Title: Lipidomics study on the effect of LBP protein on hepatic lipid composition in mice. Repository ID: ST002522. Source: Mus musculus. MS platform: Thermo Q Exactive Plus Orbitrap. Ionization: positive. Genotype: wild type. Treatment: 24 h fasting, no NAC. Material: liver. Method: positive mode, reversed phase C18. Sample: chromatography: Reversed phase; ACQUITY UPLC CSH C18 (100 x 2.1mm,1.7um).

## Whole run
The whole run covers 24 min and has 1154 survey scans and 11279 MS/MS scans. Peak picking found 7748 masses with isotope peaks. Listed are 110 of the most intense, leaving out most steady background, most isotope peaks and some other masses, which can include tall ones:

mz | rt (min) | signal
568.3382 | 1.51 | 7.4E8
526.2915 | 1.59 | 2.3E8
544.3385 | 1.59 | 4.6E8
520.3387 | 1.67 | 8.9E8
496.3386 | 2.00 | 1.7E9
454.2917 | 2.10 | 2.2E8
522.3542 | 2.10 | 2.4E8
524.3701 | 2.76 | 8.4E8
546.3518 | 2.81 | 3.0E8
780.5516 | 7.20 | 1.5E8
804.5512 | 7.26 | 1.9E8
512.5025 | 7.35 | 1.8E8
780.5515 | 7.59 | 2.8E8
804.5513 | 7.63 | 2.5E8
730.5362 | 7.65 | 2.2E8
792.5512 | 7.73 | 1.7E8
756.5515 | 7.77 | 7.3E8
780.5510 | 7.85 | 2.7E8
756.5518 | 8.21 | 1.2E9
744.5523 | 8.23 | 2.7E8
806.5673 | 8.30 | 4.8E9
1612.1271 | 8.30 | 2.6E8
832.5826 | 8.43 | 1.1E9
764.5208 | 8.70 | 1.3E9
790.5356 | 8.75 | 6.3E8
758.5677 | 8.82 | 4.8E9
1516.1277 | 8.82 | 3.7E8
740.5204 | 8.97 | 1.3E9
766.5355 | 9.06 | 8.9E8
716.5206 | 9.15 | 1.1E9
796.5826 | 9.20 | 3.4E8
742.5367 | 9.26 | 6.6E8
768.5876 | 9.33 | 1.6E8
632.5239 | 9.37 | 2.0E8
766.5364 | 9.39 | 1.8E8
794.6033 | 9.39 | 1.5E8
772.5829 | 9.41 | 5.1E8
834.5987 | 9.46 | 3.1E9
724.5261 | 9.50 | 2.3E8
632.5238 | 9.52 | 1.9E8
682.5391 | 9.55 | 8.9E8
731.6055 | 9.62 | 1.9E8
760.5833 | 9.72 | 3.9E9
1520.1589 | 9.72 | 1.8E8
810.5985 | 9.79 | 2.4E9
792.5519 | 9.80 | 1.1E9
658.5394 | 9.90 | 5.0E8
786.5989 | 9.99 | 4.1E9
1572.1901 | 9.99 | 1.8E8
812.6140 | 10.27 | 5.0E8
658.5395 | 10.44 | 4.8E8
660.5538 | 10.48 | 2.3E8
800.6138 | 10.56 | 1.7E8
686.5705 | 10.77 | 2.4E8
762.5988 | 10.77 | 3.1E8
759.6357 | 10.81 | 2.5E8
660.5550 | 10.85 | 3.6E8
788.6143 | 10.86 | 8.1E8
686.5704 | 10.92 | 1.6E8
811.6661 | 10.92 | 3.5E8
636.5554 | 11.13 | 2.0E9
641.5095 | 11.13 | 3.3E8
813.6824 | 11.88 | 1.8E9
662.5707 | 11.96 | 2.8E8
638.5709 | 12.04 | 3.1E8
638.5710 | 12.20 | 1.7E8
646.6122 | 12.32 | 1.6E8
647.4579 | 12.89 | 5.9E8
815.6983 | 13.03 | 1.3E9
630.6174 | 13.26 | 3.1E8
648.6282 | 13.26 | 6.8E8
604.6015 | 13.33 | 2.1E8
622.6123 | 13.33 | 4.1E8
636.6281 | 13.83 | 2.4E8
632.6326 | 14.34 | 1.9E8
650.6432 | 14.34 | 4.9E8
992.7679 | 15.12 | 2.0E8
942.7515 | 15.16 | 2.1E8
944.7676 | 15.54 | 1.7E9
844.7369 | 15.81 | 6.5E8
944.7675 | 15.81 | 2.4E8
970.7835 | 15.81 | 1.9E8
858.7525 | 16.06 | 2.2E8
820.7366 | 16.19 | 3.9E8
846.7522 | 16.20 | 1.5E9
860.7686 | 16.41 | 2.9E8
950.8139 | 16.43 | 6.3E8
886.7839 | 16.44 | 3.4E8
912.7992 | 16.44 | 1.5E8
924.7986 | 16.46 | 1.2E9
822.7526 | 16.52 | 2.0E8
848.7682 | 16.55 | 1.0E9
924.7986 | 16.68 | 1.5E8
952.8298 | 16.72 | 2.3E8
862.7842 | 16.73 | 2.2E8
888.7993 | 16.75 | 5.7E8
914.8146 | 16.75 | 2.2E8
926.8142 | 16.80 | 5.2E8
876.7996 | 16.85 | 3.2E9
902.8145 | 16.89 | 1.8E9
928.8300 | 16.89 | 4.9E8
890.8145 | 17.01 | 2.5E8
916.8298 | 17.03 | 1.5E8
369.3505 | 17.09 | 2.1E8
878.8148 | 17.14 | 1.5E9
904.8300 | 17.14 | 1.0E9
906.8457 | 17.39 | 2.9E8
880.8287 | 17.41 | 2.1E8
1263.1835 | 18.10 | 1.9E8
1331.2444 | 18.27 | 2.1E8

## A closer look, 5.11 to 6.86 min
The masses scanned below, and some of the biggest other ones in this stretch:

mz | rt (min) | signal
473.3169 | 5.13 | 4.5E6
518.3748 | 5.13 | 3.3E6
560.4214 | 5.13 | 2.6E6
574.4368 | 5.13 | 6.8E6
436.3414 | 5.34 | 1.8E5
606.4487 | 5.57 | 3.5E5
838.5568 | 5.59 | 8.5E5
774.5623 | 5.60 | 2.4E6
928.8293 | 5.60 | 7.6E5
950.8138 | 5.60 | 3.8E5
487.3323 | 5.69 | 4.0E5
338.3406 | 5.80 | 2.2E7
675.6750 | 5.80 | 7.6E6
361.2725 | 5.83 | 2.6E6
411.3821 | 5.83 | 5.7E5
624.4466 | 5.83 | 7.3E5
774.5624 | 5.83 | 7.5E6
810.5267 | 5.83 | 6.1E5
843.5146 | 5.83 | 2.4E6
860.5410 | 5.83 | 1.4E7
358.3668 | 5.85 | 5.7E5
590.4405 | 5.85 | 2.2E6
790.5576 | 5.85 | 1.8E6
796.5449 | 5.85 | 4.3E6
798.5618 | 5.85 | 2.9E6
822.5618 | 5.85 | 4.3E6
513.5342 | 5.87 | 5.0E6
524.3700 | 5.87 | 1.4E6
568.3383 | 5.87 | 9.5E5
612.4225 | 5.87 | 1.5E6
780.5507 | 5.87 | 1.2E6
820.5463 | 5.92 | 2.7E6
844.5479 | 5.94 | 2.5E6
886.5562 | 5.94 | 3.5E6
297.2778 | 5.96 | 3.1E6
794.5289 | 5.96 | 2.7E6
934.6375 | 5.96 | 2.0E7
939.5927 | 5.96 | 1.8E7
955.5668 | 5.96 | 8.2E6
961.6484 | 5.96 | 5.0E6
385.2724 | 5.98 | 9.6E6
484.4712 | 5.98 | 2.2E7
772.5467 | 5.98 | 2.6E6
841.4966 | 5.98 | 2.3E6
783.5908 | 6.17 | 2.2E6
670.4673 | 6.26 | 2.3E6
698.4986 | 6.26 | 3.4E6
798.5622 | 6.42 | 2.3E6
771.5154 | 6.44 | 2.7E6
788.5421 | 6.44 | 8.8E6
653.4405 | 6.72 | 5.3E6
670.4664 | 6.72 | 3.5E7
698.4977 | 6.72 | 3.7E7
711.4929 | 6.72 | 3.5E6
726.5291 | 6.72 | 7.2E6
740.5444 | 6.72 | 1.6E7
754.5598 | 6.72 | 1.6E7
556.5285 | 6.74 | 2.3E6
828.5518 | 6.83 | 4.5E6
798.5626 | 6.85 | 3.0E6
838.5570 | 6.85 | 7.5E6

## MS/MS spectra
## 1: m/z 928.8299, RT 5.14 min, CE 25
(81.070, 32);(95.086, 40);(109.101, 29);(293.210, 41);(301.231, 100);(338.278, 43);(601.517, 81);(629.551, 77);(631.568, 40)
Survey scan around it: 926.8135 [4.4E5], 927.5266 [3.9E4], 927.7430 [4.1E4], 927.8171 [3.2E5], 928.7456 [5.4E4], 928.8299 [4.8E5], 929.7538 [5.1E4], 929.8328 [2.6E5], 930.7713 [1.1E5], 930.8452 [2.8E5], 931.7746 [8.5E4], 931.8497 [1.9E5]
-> triacylglycerol; TG 56:4; C59H106O6; [M+NH4]+.
Peak formulas, by exact mass:
  81.070 C6H9+
  95.086 C7H11+
  109.101 C8H13+
  293.210 C18H29O3+
  601.517 C39H69O4+
  629.551 C41H73O4+
  631.568 C41H75O4+

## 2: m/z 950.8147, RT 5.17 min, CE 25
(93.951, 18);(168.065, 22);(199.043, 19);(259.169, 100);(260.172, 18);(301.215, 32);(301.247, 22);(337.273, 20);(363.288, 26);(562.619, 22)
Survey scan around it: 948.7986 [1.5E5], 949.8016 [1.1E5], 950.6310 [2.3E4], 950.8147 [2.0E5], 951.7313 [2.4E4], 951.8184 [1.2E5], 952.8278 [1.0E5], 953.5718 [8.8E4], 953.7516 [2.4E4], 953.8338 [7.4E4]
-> Composition C59H109NNaO6+; not identified further. Another ion of the same compound would help confirm this.
Peak formulas, by exact mass:
  168.065 C8H10NO3+
  259.169 C17H23O2+
  301.215 C18H30NaO2+

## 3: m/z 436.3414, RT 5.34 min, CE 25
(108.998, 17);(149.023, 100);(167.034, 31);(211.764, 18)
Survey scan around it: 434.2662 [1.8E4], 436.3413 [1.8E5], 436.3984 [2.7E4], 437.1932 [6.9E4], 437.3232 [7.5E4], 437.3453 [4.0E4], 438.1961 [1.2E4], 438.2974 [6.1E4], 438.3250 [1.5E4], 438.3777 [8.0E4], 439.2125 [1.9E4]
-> Composition C26H46NO4+; not identified further. Likely class: Benzene and substituted derivatives.
Peak formulas, by exact mass:
  149.023 C8H5O3+
  167.034 C8H7O4+
Chance of each structure for C26H42O4 [M+NH4]+:
  Dinonyl phthalate, CCCCCCCCCOC(=O)c1ccccc1C(=O)OCCCCCCCCC 0.24
  2-octadecoxycarbonylbenzoic acid, CCCCCCCCCCCCCCCCCCOC(=O)c1ccccc1C(=O)O 0.08
  Octyl decyl phthalate, CCCCCCCCCCOC(=O)c1ccccc1C(=O)OCCCCCCCC 0.06
  bis(2-ethylheptyl) benzene-1,2-dicarboxylate, CCCCCC(CC)COC(=O)c1ccccc1C(=O)OCC(CC)CCCCC 0.05
  2-(11-methylheptadecoxycarbonyl)benzoic acid, CCCCCCC(C)CCCCCCCCCCOC(=O)c1ccccc1C(=O)O 0.04
  other 0.53

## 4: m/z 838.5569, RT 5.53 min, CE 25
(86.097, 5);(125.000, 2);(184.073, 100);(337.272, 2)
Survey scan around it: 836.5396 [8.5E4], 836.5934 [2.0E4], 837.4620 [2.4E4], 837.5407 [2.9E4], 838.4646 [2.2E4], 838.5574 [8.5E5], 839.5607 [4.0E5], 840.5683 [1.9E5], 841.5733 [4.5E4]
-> Composition C46H81NO10P+; not identified further. Likely class: Glycerophospholipids.
Peak formulas, by exact mass:
  86.097 C5H12N+
  184.073 C5H15NO4P+

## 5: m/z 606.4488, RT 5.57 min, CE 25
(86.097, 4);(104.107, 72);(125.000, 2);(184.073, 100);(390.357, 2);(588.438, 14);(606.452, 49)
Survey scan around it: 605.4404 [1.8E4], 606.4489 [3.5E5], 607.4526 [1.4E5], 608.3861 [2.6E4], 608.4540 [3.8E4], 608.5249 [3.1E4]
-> Level 3: LPC 24:1 | C32H64NO7P | [M+H]+.
Peak formulas, by exact mass:
  86.097 C5H12N+
  104.107 C5H14NO+
  184.073 C5H15NO4P+
  588.438 C32H63NO6P+
  606.452 precursor

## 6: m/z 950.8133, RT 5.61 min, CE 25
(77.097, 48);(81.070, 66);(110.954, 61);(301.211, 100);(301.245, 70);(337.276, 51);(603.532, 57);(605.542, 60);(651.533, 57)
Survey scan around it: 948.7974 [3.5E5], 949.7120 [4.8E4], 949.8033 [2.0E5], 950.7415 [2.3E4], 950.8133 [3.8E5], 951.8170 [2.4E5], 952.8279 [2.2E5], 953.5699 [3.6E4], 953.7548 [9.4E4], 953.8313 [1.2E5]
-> Ion formula probably C59H109NNaO6+. Another ion of the same compound would help confirm this.

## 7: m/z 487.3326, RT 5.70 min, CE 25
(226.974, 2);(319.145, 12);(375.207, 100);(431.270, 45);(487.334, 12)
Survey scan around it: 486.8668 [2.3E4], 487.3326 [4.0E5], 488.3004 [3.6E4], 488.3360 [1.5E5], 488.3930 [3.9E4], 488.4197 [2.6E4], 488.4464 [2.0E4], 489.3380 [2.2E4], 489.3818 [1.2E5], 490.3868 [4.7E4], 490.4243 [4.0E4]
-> Ion C30H48O3P+, likely [M+H]+ of C30H47O3P; structure open. Likely class: Benzene and substituted derivatives.
Peak formulas, by exact mass:
  319.145 C18H24O3P+
  375.207 C22H32O3P+
  431.270 C26H40O3P+
  487.334 precursor
Chance of each structure for C30H47O3P [M+H]+:
  CCP(=O)(Oc1ccc(C(C)(C)C)cc1C(C)(C)C)Oc1ccc(C(C)(C)C)cc1C(C)(C)C (in silico) 0.08
  bis(2,4-ditert-butyl-6-methylphenyl) hydrogen phosphite, Cc1cc(C(C)(C)C)cc(C(C)(C)C)c1OP(O)Oc1c(C)cc(C(C)(C)C)cc1C(C)(C)C 0.06
  bis(2,4-ditert-butylphenyl) ethyl phosphite, CCOP(Oc1ccc(C(C)(C)C)cc1C(C)(C)C)Oc1ccc(C(C)(C)C)cc1C(C)(C)C 0.04
  bis(2,6-ditert-butyl-4-methylphenyl) hydrogen phosphite, Cc1cc(C(C)(C)C)c(OP(O)Oc2c(C(C)(C)C)cc(C)cc2C(C)(C)C)c(C(C)(C)C)c1 0.04
  other 0.78

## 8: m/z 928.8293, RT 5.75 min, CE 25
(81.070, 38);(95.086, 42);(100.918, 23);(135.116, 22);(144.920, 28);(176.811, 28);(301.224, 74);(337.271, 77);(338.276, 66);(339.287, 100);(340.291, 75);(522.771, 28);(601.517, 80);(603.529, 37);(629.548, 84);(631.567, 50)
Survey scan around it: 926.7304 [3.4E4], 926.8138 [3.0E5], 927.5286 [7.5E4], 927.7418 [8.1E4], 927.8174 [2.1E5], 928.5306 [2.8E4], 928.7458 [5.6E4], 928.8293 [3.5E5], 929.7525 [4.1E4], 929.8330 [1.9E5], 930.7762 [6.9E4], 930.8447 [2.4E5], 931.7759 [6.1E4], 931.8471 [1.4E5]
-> Lipid: TG 56:4 (C59H106O6, [M+NH4]+).
Peak formulas, by exact mass:
  81.070 C6H9+
  95.086 C7H11+
  629.548 C41H73O4+
  631.567 C41H75O4+

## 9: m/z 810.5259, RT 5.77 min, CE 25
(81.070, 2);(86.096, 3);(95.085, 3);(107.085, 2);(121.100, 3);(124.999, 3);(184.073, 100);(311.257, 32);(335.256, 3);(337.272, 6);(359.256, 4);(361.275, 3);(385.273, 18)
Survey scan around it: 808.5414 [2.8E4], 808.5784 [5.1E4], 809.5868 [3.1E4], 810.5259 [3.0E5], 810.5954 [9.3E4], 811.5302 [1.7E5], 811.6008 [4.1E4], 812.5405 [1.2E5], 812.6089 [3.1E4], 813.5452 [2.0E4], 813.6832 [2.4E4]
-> [M+H]+ of PS 38:5, C44H76NO10P.
Peak formulas, by exact mass:
  184.073 C5H15NO4P+
  311.257 C19H35O3+

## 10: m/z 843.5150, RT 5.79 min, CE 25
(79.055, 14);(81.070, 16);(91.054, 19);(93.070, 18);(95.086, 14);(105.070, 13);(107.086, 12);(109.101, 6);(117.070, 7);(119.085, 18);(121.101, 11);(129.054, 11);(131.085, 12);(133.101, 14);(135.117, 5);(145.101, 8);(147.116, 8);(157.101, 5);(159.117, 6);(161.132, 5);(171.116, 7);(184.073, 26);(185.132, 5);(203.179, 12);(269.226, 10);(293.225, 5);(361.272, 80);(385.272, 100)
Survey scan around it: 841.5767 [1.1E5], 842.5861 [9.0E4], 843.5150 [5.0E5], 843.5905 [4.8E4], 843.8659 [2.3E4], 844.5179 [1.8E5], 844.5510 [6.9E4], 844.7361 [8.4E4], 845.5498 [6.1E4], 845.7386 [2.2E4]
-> Composition C46H77NaO10P+; not identified further. Another ion of the same compound would help confirm this.
Peak formulas, by exact mass:
  79.055 C6H7+
  81.070 C6H9+
  91.054 C7H7+
  93.070 C7H9+
  95.086 C7H11+
  105.070 C8H9+
  107.086 C8H11+
  109.101 C8H13+
  117.070 C9H9+
  119.085 C9H11+
  121.101 C9H13+
  129.054 C6H9O3+
  131.085 C10H11+
  133.101 C10H13+
  135.117 C10H15+
  145.101 C11H13+
  147.116 C11H15+
  157.101 C12H13+
  159.117 C12H15+
  161.132 C12H17+
  171.116 C13H15+
  185.132 C14H17+
  203.179 C15H23+
  361.272 C21H38NaO3+

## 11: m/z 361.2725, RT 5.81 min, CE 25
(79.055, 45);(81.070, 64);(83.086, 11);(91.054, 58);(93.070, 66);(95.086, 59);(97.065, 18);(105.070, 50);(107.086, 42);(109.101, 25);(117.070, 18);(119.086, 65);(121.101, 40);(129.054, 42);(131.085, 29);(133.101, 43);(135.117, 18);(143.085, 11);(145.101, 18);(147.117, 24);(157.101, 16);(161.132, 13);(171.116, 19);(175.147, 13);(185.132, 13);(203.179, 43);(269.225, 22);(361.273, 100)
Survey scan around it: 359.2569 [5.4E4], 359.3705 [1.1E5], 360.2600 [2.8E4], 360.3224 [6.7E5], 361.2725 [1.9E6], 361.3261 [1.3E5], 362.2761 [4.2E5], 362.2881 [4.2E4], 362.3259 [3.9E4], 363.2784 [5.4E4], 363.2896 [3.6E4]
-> Composition C23H37O3+; not identified further.
Peak formulas, by exact mass:
  79.055 C6H7+
  81.070 C6H9+
  83.086 C6H11+
  91.054 C7H7+
  93.070 C7H9+
  95.086 C7H11+
  97.065 C6H9O+
  105.070 C8H9+
  107.086 C8H11+
  109.101 C8H13+
  117.070 C9H9+
  119.086 C9H11+
  121.101 C9H13+
  129.054 C6H9O3+
  131.085 C10H11+
  133.101 C10H13+
  135.117 C10H15+
  143.085 C11H11+
  145.101 C11H13+
  147.117 C11H15+
  157.101 C12H13+
  171.116 C13H15+
  185.132 C14H17+
  203.179 C15H23+
  361.273 precursor

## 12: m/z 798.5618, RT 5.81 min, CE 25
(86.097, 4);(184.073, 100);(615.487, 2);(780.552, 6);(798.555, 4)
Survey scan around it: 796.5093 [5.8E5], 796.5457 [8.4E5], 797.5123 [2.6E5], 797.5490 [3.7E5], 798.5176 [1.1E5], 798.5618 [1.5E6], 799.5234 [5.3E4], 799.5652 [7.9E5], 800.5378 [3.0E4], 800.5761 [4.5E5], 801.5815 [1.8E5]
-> [M+H]+ of PC 36:4;O, C44H80NO9P.
Peak formulas, by exact mass:
  86.097 C5H12N+
  184.073 C5H15NO4P+
  780.552 C44H79NO8P+

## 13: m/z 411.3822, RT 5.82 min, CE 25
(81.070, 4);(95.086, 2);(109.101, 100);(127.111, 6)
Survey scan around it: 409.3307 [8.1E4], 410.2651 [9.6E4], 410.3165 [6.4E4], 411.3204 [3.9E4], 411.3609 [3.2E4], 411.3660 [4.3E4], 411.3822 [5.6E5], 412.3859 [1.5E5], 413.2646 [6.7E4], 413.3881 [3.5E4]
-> Composition C26H51O3+; not identified further. Likely class: Fatty Acyls.
Peak formulas, by exact mass:
  109.101 C8H13+
  127.111 C8H15O+

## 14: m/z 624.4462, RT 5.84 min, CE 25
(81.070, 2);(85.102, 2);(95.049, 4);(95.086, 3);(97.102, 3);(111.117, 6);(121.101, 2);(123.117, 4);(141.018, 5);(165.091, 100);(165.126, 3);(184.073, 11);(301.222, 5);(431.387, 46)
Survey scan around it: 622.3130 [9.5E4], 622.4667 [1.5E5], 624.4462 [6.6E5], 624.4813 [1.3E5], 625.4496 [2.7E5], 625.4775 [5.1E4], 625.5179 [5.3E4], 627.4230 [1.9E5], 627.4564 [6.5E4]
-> Ion C35H62NO8+, likely [M+NH4]+ of C35H58O8; structure open. Likely class: Prenol lipids.
Peak formulas, by exact mass:
  111.117 C8H15+
  123.117 C9H15+
  141.018 C6H5O4+
  165.091 C10H13O2+
Chance of each structure for C35H58O8 [M+NH4]+:
  Cc1c(C)c2c(c(C)c1OC1OC(C(=O)O)C(O)C(O)C1O)CCC(C)(CCCC(C)CCCC(C)CCCC(C)C)O2 (in silico) 0.21
  other 0.79

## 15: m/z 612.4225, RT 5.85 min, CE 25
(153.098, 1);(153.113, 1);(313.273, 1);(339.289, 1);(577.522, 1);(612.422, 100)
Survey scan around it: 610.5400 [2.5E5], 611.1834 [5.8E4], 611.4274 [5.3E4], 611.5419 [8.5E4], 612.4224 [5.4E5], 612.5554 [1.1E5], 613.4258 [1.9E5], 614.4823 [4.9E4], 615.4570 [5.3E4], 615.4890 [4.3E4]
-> Ion formula probably C35H59NNaO6+. Another ion of the same compound would help confirm this.

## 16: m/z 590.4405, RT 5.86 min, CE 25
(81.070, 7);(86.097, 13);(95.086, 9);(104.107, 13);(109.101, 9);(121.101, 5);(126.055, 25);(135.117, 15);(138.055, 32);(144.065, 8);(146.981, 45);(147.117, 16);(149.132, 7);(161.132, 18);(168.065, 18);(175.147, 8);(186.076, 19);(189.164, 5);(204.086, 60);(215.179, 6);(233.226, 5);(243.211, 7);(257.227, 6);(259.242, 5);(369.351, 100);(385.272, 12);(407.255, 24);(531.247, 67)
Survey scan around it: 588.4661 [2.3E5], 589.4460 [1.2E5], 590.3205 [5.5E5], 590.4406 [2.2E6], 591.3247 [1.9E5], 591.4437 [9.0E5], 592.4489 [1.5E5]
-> [M+H]+ of C35H59NO6; best candidate, uncertain: CC(=O)NC1C(OC2CCC3(C)C(=CCC4C3CCC3(C)C(C(C)CCCC(C)C)CCC43)C2)OC(CO)C(O)C1O.
Peak formulas, by exact mass:
  81.070 C6H9+
  86.097 C5H12N+
  95.086 C7H11+
  104.107 C5H14NO+
  109.101 C8H13+
  121.101 C9H13+
  126.055 C6H8NO2+
  135.117 C10H15+
  138.055 C7H8NO2+
  144.065 C6H10NO3+
  147.117 C11H15+
  149.132 C11H17+
  161.132 C12H17+
  168.065 C8H10NO3+
  175.147 C13H19+
  186.076 C8H12NO4+
  189.164 C14H21+
  204.086 C8H14NO5+
  233.226 C17H29+
  243.211 C18H27+
  257.227 C19H29+
  259.242 C19H31+
  369.351 C27H45+
Chance of each structure for C35H59NO6 [M+H]+:
  CC(=O)NC1C(OC2CCC3(C)C(=CCC4C3CCC3(C)C(C(C)CCCC(C)C)CCC43)C2)OC(CO)C(O)C1O 0.63
  other 0.37

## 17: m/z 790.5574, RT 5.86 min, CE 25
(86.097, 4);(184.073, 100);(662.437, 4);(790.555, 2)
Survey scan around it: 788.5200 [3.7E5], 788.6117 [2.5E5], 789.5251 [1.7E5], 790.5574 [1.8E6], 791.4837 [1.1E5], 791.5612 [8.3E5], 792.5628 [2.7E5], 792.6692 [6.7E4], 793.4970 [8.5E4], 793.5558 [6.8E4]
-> Ion C42H81NO10P+, likely [M+H]+ of C42H80NO10P; structure open. Likely class: Glycerophospholipids.
Peak formulas, by exact mass:
  86.097 C5H12N+
  184.073 C5H15NO4P+
  790.555 precursor

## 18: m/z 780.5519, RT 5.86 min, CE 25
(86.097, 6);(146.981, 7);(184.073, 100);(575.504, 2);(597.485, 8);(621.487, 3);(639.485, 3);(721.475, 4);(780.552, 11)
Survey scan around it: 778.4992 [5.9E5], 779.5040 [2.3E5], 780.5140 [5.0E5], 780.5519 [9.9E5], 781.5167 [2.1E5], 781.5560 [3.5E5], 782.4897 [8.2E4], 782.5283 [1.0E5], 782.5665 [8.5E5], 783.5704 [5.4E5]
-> Composition C42H80NNaO8P+; not identified further. Likely class: Glycerophospholipids. Another ion of the same compound would help confirm this.
Peak formulas, by exact mass:
  86.097 C5H12N+
  146.981 C2H5NaO4P+
  780.552 precursor

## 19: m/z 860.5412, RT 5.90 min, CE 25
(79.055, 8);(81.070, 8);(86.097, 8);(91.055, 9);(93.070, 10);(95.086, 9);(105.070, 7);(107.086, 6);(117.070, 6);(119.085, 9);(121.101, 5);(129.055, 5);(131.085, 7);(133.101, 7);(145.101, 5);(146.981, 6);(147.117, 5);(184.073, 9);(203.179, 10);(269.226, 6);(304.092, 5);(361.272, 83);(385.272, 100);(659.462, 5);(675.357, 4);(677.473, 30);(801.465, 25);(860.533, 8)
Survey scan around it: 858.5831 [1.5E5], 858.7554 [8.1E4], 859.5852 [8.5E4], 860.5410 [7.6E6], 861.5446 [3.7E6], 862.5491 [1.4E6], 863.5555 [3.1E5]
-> Ion C48H79NO10P+, likely [M+H]+ of C48H78NO10P; structure open. Likely class: Glycerophospholipids.
Peak formulas, by exact mass:
  79.055 C6H7+
  81.070 C6H9+
  86.097 C5H12N+
  91.055 C7H7+
  93.070 C7H9+
  95.086 C7H11+
  105.070 C8H9+
  107.086 C8H11+
  117.070 C9H9+
  119.085 C9H11+
  121.101 C9H13+
  129.055 C6H9O3+
  131.085 C10H11+
  133.101 C10H13+
  145.101 C11H13+
  147.117 C11H15+
  184.073 C5H15NO4P+
  203.179 C15H23+
  269.226 C20H29+
  385.272 C18H42O6P+

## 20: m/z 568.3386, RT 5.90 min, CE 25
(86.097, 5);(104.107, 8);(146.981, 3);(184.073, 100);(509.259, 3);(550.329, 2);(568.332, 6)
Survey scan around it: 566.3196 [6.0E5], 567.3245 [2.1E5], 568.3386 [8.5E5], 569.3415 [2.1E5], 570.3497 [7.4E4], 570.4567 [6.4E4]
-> Likely the lipid LPC 22:6 (C30H50NO7P, [M+H]+).
Peak formulas, by exact mass:
  86.097 C5H12N+
  104.107 C5H14NO+
  184.073 C5H15NO4P+

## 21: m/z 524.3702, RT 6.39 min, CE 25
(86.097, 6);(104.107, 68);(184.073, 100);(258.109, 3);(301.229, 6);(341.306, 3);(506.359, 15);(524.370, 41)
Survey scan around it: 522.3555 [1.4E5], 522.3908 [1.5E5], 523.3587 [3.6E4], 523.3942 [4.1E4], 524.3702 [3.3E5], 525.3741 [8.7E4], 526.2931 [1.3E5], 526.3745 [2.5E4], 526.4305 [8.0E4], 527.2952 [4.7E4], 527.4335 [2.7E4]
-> [M+H]+ of LPC 18:0, C26H54NO7P (rule-based lipid annotation). The spectrum gives chain length, not branching or attachment site.
Peak formulas, by exact mass:
  86.097 C5H12N+
  104.107 C5H14NO+
  184.073 C5H15NO4P+
  524.370 precursor

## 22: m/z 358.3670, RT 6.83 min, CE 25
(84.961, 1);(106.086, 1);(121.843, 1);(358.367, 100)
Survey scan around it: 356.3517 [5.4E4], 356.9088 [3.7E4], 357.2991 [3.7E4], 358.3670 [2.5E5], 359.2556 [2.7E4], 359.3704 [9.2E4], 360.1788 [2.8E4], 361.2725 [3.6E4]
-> Ion formula probably C22H48NO2+.

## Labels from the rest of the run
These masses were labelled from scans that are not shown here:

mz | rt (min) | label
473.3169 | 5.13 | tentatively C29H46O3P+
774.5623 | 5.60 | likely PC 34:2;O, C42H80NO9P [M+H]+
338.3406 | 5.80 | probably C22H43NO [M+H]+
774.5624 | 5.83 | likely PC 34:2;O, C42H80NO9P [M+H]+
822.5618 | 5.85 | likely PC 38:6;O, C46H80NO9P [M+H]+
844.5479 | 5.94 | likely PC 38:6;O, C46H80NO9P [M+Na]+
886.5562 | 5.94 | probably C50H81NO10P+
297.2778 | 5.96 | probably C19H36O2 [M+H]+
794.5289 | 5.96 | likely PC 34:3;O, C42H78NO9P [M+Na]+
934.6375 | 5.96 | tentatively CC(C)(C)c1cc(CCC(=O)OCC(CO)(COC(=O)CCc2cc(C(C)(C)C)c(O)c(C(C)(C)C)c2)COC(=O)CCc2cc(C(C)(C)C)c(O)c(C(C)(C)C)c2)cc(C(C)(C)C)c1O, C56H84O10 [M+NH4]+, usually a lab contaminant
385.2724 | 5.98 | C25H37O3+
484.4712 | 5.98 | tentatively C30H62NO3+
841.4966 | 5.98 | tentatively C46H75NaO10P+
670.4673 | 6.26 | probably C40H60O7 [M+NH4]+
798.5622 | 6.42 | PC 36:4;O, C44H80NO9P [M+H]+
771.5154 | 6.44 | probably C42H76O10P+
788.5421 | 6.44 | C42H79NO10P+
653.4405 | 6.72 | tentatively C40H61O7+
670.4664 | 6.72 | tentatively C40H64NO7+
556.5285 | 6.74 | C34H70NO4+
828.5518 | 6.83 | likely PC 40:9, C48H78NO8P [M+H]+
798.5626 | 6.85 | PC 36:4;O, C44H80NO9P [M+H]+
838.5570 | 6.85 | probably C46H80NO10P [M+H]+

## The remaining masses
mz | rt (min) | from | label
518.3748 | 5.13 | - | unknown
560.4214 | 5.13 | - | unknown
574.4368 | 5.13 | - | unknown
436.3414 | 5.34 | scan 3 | C26H46NO4+
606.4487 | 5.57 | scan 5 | LPC 24:1, C32H64NO7P [M+H]+
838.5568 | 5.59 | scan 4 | C46H81NO10P+
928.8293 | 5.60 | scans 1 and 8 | TG 56:4, C59H106O6 [M+NH4]+
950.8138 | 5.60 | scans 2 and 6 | probably C59H109NNaO6+
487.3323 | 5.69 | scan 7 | probably C30H47O3P [M+H]+
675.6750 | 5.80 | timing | probably [2M+H]+ of the molecule that gives 338.3406 (C22H43NO)
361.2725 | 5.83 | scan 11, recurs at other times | C23H37O3+ (perhaps background, or a peak's tail)
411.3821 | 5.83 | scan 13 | C26H51O3+
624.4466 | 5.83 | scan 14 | probably C35H58O8 [M+NH4]+
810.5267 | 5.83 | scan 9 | PS 38:5, C44H76NO10P [M+H]+
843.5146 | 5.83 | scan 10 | probably C46H77NaO10P+
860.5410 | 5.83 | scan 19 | probably C48H78NO10P [M+H]+
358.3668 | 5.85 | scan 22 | tentatively C22H48NO2+
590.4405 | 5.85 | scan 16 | tentatively CC(=O)NC1C(OC2CCC3(C)C(=CCC4C3CCC3(C)C(C(C)CCCC(C)C)CCC43)C2)OC(CO)C(O)C1O, C35H59NO6 [M+H]+
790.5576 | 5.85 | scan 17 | probably C42H80NO10P [M+H]+
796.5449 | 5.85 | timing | probably [M+Na]+ of the molecule that gives 774.5624 (likely PC 34:2;O)
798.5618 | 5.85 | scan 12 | PC 36:4;O, C44H80NO9P [M+H]+
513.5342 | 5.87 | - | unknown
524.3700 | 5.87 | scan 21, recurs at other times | LPC 18:0, C26H54NO7P [M+H]+ (perhaps background, or a peak's tail)
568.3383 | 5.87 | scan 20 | likely LPC 22:6, C30H50NO7P [M+H]+
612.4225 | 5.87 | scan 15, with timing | probably [M+Na]+ of the molecule that gives 590.4405 (C35H59NO6)
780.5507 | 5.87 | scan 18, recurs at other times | probably C42H80NNaO8P+ (perhaps background, or a peak's tail)
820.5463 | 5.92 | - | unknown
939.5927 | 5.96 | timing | probably [M+Na]+ of the molecule that gives 934.6375 (C56H84O10), usually a lab contaminant
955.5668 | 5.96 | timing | probably [M+K]+ of the molecule that gives 934.6375 (C56H84O10), usually a lab contaminant
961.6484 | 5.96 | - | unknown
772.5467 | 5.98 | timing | probably [M+H]+ of the molecule that gives 794.5289 (likely PC 34:3;O)
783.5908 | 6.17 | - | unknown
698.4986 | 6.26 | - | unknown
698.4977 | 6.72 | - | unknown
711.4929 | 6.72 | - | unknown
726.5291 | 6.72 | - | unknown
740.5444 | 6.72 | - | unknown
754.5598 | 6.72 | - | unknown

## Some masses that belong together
- At 5.80 min, 2 masses probably come from one molecule, C22H43NO: 338.3406 [M+H]+ and 675.6750 [2M+H]+.
- At 5.83 min, 2 masses probably come from one molecule, likely PC 34:2;O (C42H80NO9P): 774.5624 [M+H]+ and 796.5449 [M+Na]+.
- At 5.85 min, 2 masses probably come from one molecule, tentatively CC(=O)NC1C(OC2CCC3(C)C(=CCC4C3CCC3(C)C(C(C)CCCC(C)C)CCC43)C2)OC(CO)C(O)C1O (C35H59NO6): 590.4405 [M+H]+ and 612.4225 [M+Na]+.
- At 5.96 min, 2 masses probably come from one molecule, likely PC 34:3;O (C42H78NO9P): 794.5289 [M+Na]+ and 772.5467 [M+H]+.
- At 5.96 min, 3 masses probably come from one molecule, tentatively CC(C)(C)c1cc(CCC(=O)OCC(CO)(COC(=O)CCc2cc(C(C)(C)C)c(O)c(C(C)(C)C)c2)COC(=O)CCc2cc(C(C)(C)C)c(O)c(C(C)(C)C)c2)cc(C(C)(C)C)c1O (C56H84O10), usually a lab contaminant: 934.6375 [M+NH4]+, 939.5927 [M+Na]+ and 955.5668 [M+K]+.